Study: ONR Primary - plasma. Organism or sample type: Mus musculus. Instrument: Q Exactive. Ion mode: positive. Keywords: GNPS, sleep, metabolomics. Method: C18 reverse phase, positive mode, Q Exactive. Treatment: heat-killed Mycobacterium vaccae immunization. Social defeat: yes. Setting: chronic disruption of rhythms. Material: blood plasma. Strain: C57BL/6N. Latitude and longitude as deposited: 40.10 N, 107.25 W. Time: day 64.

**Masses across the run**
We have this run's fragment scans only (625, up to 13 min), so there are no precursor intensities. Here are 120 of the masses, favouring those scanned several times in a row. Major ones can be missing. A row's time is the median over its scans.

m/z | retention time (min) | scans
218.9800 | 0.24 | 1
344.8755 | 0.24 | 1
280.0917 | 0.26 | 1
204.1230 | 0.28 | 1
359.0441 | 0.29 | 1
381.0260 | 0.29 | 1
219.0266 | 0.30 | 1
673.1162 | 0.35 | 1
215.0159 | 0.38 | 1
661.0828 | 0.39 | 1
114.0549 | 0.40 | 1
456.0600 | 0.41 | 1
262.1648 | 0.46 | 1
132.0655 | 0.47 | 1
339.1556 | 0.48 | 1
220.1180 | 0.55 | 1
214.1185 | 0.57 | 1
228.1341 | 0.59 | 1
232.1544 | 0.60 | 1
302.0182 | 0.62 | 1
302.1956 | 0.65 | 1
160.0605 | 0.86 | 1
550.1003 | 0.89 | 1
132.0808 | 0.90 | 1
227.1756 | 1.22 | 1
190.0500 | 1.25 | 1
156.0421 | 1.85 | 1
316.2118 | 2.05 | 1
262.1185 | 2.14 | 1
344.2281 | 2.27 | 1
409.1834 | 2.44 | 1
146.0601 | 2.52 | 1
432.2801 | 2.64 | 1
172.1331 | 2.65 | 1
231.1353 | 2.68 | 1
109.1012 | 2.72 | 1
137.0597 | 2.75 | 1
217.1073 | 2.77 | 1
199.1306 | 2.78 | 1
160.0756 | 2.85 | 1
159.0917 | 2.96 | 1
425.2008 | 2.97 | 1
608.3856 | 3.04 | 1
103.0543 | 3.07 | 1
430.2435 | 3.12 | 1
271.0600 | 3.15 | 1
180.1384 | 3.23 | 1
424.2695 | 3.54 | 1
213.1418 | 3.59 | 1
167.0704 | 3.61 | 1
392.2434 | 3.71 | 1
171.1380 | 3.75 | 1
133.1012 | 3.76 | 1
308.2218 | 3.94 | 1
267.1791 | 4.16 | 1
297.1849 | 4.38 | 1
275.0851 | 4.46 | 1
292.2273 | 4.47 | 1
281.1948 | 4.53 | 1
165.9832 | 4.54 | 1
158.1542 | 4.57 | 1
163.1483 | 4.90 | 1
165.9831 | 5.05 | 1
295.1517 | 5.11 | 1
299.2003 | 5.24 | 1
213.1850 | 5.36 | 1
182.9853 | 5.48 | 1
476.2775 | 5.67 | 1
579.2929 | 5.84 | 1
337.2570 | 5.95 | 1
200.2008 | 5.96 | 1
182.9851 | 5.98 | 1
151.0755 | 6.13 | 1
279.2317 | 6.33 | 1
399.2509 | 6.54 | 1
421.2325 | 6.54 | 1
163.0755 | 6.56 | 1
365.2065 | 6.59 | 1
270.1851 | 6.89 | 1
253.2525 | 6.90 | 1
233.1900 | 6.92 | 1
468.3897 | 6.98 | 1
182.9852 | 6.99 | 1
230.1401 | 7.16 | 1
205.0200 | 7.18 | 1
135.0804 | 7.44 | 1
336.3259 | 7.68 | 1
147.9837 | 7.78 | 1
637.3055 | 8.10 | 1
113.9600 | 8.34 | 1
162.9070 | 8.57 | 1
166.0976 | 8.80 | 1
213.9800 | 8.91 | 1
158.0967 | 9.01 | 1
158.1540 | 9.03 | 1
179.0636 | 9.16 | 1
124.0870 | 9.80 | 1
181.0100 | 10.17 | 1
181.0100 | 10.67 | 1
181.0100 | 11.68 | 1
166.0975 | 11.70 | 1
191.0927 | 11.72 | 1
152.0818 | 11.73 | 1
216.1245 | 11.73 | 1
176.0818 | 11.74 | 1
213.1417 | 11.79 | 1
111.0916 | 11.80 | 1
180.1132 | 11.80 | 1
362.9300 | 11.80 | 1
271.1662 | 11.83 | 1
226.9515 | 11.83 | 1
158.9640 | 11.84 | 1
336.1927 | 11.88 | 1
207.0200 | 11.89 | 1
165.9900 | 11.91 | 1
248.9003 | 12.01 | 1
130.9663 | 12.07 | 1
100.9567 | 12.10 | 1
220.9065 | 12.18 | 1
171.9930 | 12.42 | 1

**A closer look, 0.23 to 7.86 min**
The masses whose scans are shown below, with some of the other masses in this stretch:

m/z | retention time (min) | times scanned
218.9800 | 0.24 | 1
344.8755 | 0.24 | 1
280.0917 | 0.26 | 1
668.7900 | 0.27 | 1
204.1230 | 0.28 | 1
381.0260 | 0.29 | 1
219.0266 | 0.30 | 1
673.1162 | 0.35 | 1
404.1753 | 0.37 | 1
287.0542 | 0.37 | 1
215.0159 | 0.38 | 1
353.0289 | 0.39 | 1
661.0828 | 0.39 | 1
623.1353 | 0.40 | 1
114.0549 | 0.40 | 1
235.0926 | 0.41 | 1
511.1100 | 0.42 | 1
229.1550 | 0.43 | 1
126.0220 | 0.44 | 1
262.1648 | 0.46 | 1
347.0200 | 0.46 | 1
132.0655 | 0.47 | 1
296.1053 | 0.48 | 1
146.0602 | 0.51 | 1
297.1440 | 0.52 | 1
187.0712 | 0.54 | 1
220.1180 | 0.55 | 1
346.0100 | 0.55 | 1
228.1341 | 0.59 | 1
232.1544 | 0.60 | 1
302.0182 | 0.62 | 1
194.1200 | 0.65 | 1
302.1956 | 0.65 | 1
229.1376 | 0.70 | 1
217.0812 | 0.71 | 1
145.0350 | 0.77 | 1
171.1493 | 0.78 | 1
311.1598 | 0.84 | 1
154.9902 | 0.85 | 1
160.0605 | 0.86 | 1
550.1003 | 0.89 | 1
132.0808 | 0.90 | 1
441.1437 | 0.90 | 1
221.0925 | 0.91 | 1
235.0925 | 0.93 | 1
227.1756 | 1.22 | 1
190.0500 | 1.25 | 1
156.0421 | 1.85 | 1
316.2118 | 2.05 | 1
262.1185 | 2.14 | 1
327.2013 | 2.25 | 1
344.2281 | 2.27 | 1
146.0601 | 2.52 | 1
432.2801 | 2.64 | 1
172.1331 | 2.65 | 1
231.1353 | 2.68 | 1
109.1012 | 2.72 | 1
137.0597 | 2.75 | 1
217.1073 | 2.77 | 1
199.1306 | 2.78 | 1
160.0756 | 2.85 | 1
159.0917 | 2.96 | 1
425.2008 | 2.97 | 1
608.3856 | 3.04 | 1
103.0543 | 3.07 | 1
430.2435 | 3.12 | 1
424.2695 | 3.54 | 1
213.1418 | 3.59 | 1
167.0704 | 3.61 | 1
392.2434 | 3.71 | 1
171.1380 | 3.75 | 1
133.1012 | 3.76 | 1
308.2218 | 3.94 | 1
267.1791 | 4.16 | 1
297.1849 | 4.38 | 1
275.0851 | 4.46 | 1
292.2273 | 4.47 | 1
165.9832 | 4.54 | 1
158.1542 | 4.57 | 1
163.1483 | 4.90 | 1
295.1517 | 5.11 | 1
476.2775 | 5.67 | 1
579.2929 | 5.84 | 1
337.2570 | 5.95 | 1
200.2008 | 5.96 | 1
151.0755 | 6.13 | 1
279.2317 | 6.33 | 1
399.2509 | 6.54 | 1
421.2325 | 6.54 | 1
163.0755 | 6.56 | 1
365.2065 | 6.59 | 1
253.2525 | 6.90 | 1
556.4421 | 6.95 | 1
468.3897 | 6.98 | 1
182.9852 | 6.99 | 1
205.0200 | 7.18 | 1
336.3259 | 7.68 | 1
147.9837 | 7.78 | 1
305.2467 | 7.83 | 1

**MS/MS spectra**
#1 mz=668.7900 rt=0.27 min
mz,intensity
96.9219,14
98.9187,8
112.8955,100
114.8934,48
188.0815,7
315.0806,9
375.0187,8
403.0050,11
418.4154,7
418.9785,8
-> Reads as inorganic or metal-containing ion.

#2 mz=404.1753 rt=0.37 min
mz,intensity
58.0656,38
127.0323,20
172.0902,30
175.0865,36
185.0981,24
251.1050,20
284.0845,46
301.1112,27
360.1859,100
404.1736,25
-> Precursor loses CO2 to 360.1859. Low-mass fragments fit 58.0656 C3H8N+.

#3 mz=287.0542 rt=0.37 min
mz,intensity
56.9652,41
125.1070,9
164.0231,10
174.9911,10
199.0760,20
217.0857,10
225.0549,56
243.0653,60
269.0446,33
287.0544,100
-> Precursor loses H2O to 269.0446, CO2 to 243.0653.

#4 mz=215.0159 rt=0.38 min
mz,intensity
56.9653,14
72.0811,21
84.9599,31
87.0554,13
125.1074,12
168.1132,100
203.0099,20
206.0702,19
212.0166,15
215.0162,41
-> Best ion formula, uncertain: C6H8NaO7+. The call may need more than this one scan. Some main peaks are unassigned, so the spectrum may be mixed.

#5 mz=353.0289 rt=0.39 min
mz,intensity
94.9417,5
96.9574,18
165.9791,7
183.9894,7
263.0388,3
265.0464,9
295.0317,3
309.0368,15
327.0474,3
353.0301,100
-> Reads as calcium adduct ion (CaC13H12N3O5Na+).

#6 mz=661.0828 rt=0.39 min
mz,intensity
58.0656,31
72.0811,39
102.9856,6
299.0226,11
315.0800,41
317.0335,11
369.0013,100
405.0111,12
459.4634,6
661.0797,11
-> Low-mass fragments fit 72.0811 C4H10N+, 58.0656 C3H8N+.

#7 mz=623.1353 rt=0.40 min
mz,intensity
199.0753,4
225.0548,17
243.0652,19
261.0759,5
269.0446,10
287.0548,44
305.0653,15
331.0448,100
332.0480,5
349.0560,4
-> Candidate ion formulas, none certain: C26H27N2O16+ 0.39.

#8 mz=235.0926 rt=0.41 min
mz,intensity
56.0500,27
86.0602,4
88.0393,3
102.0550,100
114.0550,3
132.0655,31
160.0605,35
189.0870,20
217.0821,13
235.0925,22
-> [M+H]+ of C8H14N2O6, probably Ethylenediaminetriacetic acid, O=C(O)CNCCN(CC(=O)O)CC(=O)O.
Peak assignments: 56.0500: C3H6N+; 102.0550: C4H8NO2+ (piece *CCNCC(=O)O); 132.0655: C5H10NO3+; 160.0605: C6H10NO4+ (piece *CCN(CC(=O)O)CC(=O)O); 189.0870: C7H13N2O4+ (CH2O2 lost); 217.0821: C8H13N2O5+ (H2O lost); 235.0925: precursor
Structure candidates for C8H14N2O6 [M+H]+, most likely first: Ethylenediaminetriacetic acid, O=C(O)CNCCN(CC(=O)O)CC(=O)O 0.71; something else 0.29

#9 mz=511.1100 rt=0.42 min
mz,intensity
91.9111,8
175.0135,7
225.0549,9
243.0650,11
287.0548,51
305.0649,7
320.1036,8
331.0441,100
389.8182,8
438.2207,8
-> Not annotated.

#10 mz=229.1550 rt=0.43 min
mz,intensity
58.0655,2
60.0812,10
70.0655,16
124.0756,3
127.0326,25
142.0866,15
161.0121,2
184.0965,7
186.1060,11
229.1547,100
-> The ion is C11H21N2O3+.
Peak assignments: 58.0655: C3H8N+; 60.0812: C3H10N+; 70.0655: C4H8N+; 124.0756: C7H10NO+; 142.0866: C7H12NO2+ (C4H9NO lost); 184.0965: C9H14NO3+ (C2H7N lost); 229.1547: precursor

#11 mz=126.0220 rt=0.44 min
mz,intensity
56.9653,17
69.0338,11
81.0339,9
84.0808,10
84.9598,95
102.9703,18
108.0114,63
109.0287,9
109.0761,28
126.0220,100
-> C2H7NO3S, seen as [M+H]+; assigned to Taurine, NCCS(=O)(=O)O.

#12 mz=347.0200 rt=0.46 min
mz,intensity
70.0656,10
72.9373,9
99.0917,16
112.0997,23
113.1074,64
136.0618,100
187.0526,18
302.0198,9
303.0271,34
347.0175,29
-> Low-mass fragments fit 136.0618 C5H6N5+, 113.1074 C6H13N2+, 99.0917 C5H11N2+, 70.0656 C4H8N+.

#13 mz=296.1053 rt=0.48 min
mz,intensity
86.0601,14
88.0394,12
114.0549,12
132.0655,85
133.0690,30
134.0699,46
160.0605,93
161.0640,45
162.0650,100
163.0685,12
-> Low-mass fragments fit 132.0655 C5H10NO3+, 114.0549 C5H8NO2+, 88.0394 C3H6NO2+, 86.0601 C4H8NO+.

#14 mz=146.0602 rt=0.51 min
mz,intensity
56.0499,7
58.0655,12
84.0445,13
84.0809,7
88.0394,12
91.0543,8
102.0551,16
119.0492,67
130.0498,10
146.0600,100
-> Best ion formula, uncertain: C9H8NO+.

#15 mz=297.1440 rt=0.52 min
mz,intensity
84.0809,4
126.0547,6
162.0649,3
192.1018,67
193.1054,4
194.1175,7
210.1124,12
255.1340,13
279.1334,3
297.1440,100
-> Likely formula C14H20N2O5 ([M+H]+, ion C14H21N2O5+).
Peak assignments: 84.0809: C5H10N+; 126.0547: C6H8NO2+; 192.1018: C11H14NO2+; 194.1175: C11H16NO2+; 210.1124: C11H16NO3+ (C3H5NO2 lost); 255.1340: C12H19N2O4+ (C2H2O lost); 279.1334: C14H19N2O4+ (H2O lost); 297.1440: precursor
Structure candidates for C14H20N2O5 [M+H]+, most likely first: CC(=O)NC(CCCCn1cc(O)c(=O)cc1C)C(=O)O (in silico) 0.10; CC(=O)NC(CCCCn1ccc(=O)c(O)c1C)C(=O)O (in silico) 0.05; CC(=O)NC(CCCCNCC(=O)c1ccco1)C(=O)O (in silico) 0.03; something else 0.82

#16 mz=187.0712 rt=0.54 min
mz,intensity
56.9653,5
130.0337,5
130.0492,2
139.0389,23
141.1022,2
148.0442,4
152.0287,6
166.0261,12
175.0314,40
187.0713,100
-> Best ion formula, uncertain: C7H11N2O4+. The call may need more than this one scan.

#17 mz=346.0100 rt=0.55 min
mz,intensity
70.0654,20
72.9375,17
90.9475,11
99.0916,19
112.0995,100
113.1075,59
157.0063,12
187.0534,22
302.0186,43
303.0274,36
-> Reads as iron adduct ion (FeC10H14N2O8+).

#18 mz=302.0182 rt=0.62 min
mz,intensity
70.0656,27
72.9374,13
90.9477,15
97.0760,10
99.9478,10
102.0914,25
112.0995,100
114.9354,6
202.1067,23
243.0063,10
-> Candidate ion formulas, none certain: C11H13ClN3OS2+ 0.20. Low-mass fragments fit 97.0760 C5H9N2+, 70.0656 C4H8N+.

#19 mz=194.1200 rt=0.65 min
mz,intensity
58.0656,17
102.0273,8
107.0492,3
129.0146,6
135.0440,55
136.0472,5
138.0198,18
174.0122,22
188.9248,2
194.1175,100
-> Likely formula C11H15NO2 ([M+H]+, ion C11H16NO2+).
Peak assignments: 58.0656: C3H8N+; 107.0492: C7H7O+ (C4H9NO lost); 135.0440: C8H7O2+ (C3H9N lost); 194.1175: precursor
Structure candidates for C11H15NO2 [M+H]+, most likely first: Butyl 4-aminobenzoate, CCCCOC(=O)c1ccc(N)cc1 0.17; something else 0.83

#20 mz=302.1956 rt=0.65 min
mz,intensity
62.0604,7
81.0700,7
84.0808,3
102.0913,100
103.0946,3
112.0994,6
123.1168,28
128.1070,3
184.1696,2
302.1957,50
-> Tentatively CC1(C)CC(OC(=O)CCC(=O)O)CC(C)(C)N1CCO (C15H27NO5, [M+H]+).
Peak assignments: 62.0604: C2H8NO+; 81.0700: C6H9+; 102.0913: C5H12NO+; 123.1168: C9H15+; 302.1957: precursor
Structure candidates for C15H27NO5 [M+H]+, most likely first: CC1(C)CC(OC(=O)CCC(=O)O)CC(C)(C)N1CCO 0.65; CC1(C)CC(O)CC(C)(C)N1CCOC(=O)CCC(=O)O 0.05; CCON1C(C)(C)CC(OC(=O)CCC(=O)O)CC1(C)C 0.04; CC(O)N1C(C)(C)CC(OC(=O)CCC(=O)O)CC1(C)C 0.03; something else 0.23

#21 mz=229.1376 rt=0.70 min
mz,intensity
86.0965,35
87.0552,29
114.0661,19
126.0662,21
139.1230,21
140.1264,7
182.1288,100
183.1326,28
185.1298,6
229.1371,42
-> Likely formula C10H17N3O3 ([M+H]+, ion C10H18N3O3+). Class: Carboxylic acids and derivatives. What was isolated is the M+1 isotope of that ion.

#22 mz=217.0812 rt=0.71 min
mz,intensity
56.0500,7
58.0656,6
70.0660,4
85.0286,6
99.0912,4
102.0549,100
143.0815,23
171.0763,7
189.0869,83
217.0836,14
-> Likely formula C8H12N2O5 ([M+H]+, ion C8H13N2O5+).
Peak assignments: 56.0500: C3H6N+; 58.0656: C3H8N+; 85.0286: C4H5O2+; 99.0912: C5H11N2+; 102.0549: C4H8NO2+; 143.0815: C6H11N2O2+ (C2H2O3 lost); 171.0763: C7H11N2O3+ (CH2O2 lost); 189.0869: C7H13N2O4+ (CO lost); 217.0836: precursor
Structure candidates, most likely first: 2-[4-(carboxymethyl)-3-oxopiperazin-1-yl]acetic acid, O=C(O)CN1CCN(CC(=O)O)C(=O)C1 as [M+H]+ 0.19; Ethylenediaminetriacetic acid, O=C(O)CNCCN(CC(=O)O)CC(=O)O as [M+H-H2O]+ 0.13; CC(C(=O)O)N1CC(C(=O)O)NCC1=O as [M+H]+ (in silico) 0.03; something else 0.65

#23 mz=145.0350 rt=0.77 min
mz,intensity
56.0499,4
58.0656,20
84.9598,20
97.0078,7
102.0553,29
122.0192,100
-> No annotation.

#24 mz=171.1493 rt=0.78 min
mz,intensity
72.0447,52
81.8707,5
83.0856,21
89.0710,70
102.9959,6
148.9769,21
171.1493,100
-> Likely formula C9H18N2O ([M+H]+, ion C9H19N2O+).
Peak assignments: 72.0447: C3H6NO+ (C6H13N lost); 83.0856: C6H11+ (C3H8N2O lost); 89.0710: C3H9N2O+ (C6H10 lost); 171.1493: precursor
Structure candidates for C9H18N2O [M+H]+, most likely first: 3-Cyclohexyl-1,1-dimethylurea, CN(C)C(=O)NC1CCCCC1 0.28; something else 0.72

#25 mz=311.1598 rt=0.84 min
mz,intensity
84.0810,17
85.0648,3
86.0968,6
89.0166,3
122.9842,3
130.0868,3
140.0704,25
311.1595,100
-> Likely formula C15H22N2O5 ([M+H]+, ion C15H23N2O5+).
Peak assignments: 84.0810: C5H10N+; 85.0648: C5H9O+; 86.0968: C5H12N+; 130.0868: C6H12NO2+; 140.0704: C7H10NO2+; 311.1595: precursor

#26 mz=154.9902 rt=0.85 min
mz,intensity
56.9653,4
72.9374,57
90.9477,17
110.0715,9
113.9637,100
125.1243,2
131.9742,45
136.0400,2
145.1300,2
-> Reads as inorganic or metal-containing ion.

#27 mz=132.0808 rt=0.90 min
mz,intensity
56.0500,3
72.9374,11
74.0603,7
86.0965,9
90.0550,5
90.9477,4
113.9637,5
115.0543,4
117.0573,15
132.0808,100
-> The ion is C9H10N+.

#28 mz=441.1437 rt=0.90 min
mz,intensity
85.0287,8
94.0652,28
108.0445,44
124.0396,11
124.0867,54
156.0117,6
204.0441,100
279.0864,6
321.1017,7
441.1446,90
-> [M+H]+ of C18H24N4O7S, probably Cc1cc(C)nc(NS(=O)(=O)c2ccc(NC3OC(CO)C(O)C(O)C3O)cc2)n1.
Peak assignments: 85.0287: C4H5O2+; 94.0652: C6H8N+; 108.0445: C6H6NO+; 124.0396: C6H6NO2+; 124.0867: C6H10N3+ (piece *Nc1nc(C)cc(C)n1); 156.0117: C6H6NO2S+; 279.0864: C14H15O6+; 321.1017: C14H17N4O3S+; 441.1446: precursor
Structure candidates for C18H24N4O7S [M+H]+, most likely first: Cc1cc(C)nc(NS(=O)(=O)c2ccc(NC3OC(CO)C(O)C(O)C3O)cc2)n1 0.71; something else 0.29

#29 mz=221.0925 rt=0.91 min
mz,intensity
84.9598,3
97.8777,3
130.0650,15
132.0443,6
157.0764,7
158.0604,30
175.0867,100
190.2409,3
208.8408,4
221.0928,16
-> Tentatively Oxindolylalanine, NC(CC1C(=O)Nc2ccccc21)C(=O)O (C11H12N2O3, [M+H]+).
Peak assignments: 130.0650: C9H8N+ (C2H5NO3 lost); 132.0443: C8H6NO+ (C3H7NO2 lost); 157.0764: C10H9N2+ (CH2O2 + H2O lost); 158.0604: C10H8NO+ (CH5NO2 lost); 175.0867: C10H11N2O+ (CH2O2 lost); 221.0928: precursor
Structure candidates for C11H12N2O3 [M+H]+, most likely first: Oxindolylalanine, NC(CC1C(=O)Nc2ccccc21)C(=O)O 0.64; O=C(O)C1CC2c3ccccc3NOC2N1 0.04; 2-(3-amino-2-oxo-3,4-dihydro-1H-quinolin-4-yl)acetic acid, NC1C(=O)Nc2ccccc2C1CC(=O)O 0.04; O=C(O)C1CC2(O)c3ccccc3NC2N1 0.03; something else 0.25

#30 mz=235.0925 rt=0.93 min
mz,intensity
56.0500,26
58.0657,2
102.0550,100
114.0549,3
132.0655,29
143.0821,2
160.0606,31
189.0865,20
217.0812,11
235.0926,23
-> [M+H]+ of C8H14N2O6, probably Ethylenediaminetriacetic acid, O=C(O)CNCCN(CC(=O)O)CC(=O)O.
Peak assignments: 56.0500: C3H6N+; 102.0550: C4H8NO2+ (piece *CCNCC(=O)O); 132.0655: C5H10NO3+; 160.0606: C6H10NO4+ (piece *CCN(CC(=O)O)CC(=O)O); 189.0865: C7H13N2O4+ (CH2O2 lost); 217.0812: C8H13N2O5+ (H2O lost); 235.0926: precursor
Structure candidates for C8H14N2O6 [M+H]+, most likely first: Ethylenediaminetriacetic acid, O=C(O)CNCCN(CC(=O)O)CC(=O)O 0.71; something else 0.29

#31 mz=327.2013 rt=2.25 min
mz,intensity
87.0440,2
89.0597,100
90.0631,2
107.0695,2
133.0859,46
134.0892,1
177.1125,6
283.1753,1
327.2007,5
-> C14H30O8, seen as [M+H]+; assigned to heptaethylene glycol, OCCOCCOCCOCCOCCOCCOCCO. Class: Organooxygen compounds.
Peak assignments: 89.0597: C4H9O2+ (piece *CCOCCO); 133.0859: C6H13O3+ (piece *CCOCCOCCO); 177.1125: C8H17O4+ (piece *CCOCCOCCOCCO); 327.2007: precursor
Structure candidates for C14H30O8 [M+H]+, most likely first: heptaethylene glycol, OCCOCCOCCOCCOCCOCCOCCO 0.98; something else 0.02

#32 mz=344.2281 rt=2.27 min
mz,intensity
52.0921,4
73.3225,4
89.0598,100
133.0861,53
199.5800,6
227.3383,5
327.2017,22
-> Appears at about the same time as scan 31, and together they fit one molecule, C14H30O8, as [M+H]+ there and [M+NH4]+ here. C14H30O8, seen as [M+NH4]+; assigned to heptaethylene glycol, OCCOCCOCCOCCOCCOCCOCCO. Class: Organooxygen compounds.
Peak assignments: 89.0598: C4H9O2+ (piece *CCOCCO); 133.0861: C6H13O3+ (piece *CCOCCOCCO); 327.2017: C14H31O8+ (NH3 lost)
Structure candidates for C14H30O8 [M+NH4]+, most likely first: heptaethylene glycol, OCCOCCOCCOCCOCCOCCOCCO 0.95; something else 0.05

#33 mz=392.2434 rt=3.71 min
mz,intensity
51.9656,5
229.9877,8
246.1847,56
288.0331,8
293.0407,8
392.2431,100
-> Best ion formula, uncertain: C22H34NO5+.
Peak assignments: 246.1847: C16H24NO+; 392.2431: precursor

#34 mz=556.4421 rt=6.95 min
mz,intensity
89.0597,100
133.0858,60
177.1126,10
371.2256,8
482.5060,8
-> [M+NH4]+ of C28H58O9; probably Octaethylene glycol monododecyl ether, CCCCCCCCCCCCOCCOCCOCCOCCOCCOCCOCCOCCO or a near isomer.
Peak assignments: 89.0597: C4H9O2+; 133.0858: C6H13O3+; 177.1126: C8H17O4+

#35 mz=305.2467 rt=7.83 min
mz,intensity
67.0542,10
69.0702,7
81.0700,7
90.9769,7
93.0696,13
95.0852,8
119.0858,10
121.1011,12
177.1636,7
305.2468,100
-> The ion is C20H33O2+. Class: Fatty Acyls.
Peak assignments: 67.0542: C5H7+; 69.0702: C5H9+; 81.0700: C6H9+; 93.0696: C7H9+; 95.0852: C7H11+; 119.0858: C9H11+; 121.1011: C9H13+; 177.1636: C13H21+; 305.2468: precursor

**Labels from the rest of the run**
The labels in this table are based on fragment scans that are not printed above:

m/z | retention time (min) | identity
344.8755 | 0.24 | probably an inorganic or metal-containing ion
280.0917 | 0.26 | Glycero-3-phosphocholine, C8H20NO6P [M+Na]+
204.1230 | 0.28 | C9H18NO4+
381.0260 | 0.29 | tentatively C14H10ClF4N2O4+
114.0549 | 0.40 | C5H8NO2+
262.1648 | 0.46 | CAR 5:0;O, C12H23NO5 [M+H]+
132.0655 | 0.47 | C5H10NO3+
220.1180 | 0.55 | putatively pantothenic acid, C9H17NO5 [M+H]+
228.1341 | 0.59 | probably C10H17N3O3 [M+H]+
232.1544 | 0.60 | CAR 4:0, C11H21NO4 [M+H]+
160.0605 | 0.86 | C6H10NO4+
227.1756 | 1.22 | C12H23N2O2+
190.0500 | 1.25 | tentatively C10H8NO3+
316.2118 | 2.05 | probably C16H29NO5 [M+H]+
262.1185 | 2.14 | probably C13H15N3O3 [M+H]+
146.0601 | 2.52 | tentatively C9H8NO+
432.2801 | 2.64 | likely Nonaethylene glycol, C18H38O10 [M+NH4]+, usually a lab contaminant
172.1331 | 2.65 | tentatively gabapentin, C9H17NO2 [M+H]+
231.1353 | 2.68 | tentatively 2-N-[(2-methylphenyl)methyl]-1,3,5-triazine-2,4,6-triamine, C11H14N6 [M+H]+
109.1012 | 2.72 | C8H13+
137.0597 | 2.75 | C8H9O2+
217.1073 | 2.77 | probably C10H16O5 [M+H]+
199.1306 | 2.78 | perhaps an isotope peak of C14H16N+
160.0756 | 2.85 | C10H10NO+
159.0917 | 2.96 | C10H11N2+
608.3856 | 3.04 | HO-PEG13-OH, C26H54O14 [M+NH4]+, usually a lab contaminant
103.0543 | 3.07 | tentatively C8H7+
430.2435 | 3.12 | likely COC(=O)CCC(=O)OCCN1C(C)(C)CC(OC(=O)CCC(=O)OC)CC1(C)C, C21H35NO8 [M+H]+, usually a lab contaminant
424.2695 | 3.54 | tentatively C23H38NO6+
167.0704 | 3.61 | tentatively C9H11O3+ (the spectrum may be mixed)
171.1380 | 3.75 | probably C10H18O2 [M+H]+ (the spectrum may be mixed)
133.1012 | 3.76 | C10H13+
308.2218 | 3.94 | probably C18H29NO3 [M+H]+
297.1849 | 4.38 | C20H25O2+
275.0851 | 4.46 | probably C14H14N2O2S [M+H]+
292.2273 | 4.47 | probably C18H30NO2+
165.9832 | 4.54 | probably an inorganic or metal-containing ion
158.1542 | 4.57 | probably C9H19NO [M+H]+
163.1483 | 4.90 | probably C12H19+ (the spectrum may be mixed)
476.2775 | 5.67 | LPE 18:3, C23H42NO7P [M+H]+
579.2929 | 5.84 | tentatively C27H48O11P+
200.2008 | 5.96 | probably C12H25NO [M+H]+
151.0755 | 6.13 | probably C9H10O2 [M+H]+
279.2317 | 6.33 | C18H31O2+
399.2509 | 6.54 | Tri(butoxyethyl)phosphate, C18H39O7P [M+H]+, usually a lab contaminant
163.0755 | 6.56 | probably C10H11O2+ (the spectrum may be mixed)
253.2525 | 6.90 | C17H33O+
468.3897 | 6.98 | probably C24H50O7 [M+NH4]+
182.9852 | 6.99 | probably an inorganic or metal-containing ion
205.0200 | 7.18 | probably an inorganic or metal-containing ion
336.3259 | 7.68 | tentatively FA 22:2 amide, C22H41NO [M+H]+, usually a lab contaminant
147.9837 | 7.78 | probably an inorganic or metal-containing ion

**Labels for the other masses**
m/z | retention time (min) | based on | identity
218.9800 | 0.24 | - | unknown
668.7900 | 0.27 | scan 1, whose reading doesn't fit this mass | unknown
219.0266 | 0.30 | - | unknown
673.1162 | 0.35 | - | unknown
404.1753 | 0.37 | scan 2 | unknown
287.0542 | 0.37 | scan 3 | unknown
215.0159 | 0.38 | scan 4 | tentatively C6H8NaO7+ (the spectrum may be mixed)
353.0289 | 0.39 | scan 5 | probably a calcium adduct ion
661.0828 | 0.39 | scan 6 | unknown
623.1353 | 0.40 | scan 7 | unknown
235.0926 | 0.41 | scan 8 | likely Ethylenediaminetriacetic acid, C8H14N2O6 [M+H]+
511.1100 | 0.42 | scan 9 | unknown
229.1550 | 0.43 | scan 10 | C11H21N2O3+
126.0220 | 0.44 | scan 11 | likely Taurine, C2H7NO3S [M+H]+
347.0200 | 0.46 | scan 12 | unknown
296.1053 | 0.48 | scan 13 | unknown
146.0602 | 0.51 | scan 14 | tentatively C9H8NO+
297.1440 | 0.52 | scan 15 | probably C14H20N2O5 [M+H]+
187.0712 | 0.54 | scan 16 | tentatively C7H11N2O4+
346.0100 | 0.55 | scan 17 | probably an iron adduct ion
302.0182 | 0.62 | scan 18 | unknown
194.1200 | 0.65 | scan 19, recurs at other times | probably C11H15NO2 [M+H]+ (perhaps background, or a peak's tail)
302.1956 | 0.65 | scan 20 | tentatively CC1(C)CC(OC(=O)CCC(=O)O)CC(C)(C)N1CCO, C15H27NO5 [M+H]+, usually a lab contaminant
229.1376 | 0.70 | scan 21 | perhaps an isotope peak of C10H18N3O3+
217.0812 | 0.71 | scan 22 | probably C8H12N2O5 [M+H]+
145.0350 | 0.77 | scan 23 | unknown
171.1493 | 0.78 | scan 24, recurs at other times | probably C9H18N2O [M+H]+ (perhaps background, or a peak's tail)
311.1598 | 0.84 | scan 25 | probably C15H22N2O5 [M+H]+
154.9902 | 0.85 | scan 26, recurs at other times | probably an inorganic or metal-containing ion (perhaps background, or a peak's tail)
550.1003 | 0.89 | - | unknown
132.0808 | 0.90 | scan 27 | probably C9H10N+
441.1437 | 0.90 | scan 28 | likely Cc1cc(C)nc(NS(=O)(=O)c2ccc(NC3OC(CO)C(O)C(O)C3O)cc2)n1, C18H24N4O7S [M+H]+
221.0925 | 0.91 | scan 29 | tentatively Oxindolylalanine, C11H12N2O3 [M+H]+
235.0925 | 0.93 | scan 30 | likely Ethylenediaminetriacetic acid, C8H14N2O6 [M+H]+
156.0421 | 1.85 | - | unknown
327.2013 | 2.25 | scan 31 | heptaethylene glycol, C14H30O8 [M+H]+, usually a lab contaminant
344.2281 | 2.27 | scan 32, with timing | probably [M+NH4]+ of the molecule that gives 327.2013 (heptaethylene glycol), usually a lab contaminant
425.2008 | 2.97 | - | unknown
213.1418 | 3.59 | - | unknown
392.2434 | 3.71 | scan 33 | tentatively C22H34NO5+
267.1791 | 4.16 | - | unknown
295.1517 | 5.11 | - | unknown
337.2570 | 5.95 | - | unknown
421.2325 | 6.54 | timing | probably [M+Na]+ of the molecule that gives 399.2509 (Tri(butoxyethyl)phosphate), usually a lab contaminant
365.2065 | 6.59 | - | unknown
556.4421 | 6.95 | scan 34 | likely Octaethylene glycol monododecyl ether or an isomer, C28H58O9 [M+NH4]+, usually a lab contaminant
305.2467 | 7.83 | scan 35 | C20H33O2+

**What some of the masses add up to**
- At 2.25 min, 2 masses probably come from one molecule, heptaethylene glycol (C14H30O8), usually a lab contaminant: 327.2013 [M+H]+ and 344.2281 [M+NH4]+.
- At 6.54 min, 2 masses probably come from one molecule, Tri(butoxyethyl)phosphate (C18H39O7P), usually a lab contaminant: 399.2509 [M+H]+ and 421.2325 [M+Na]+.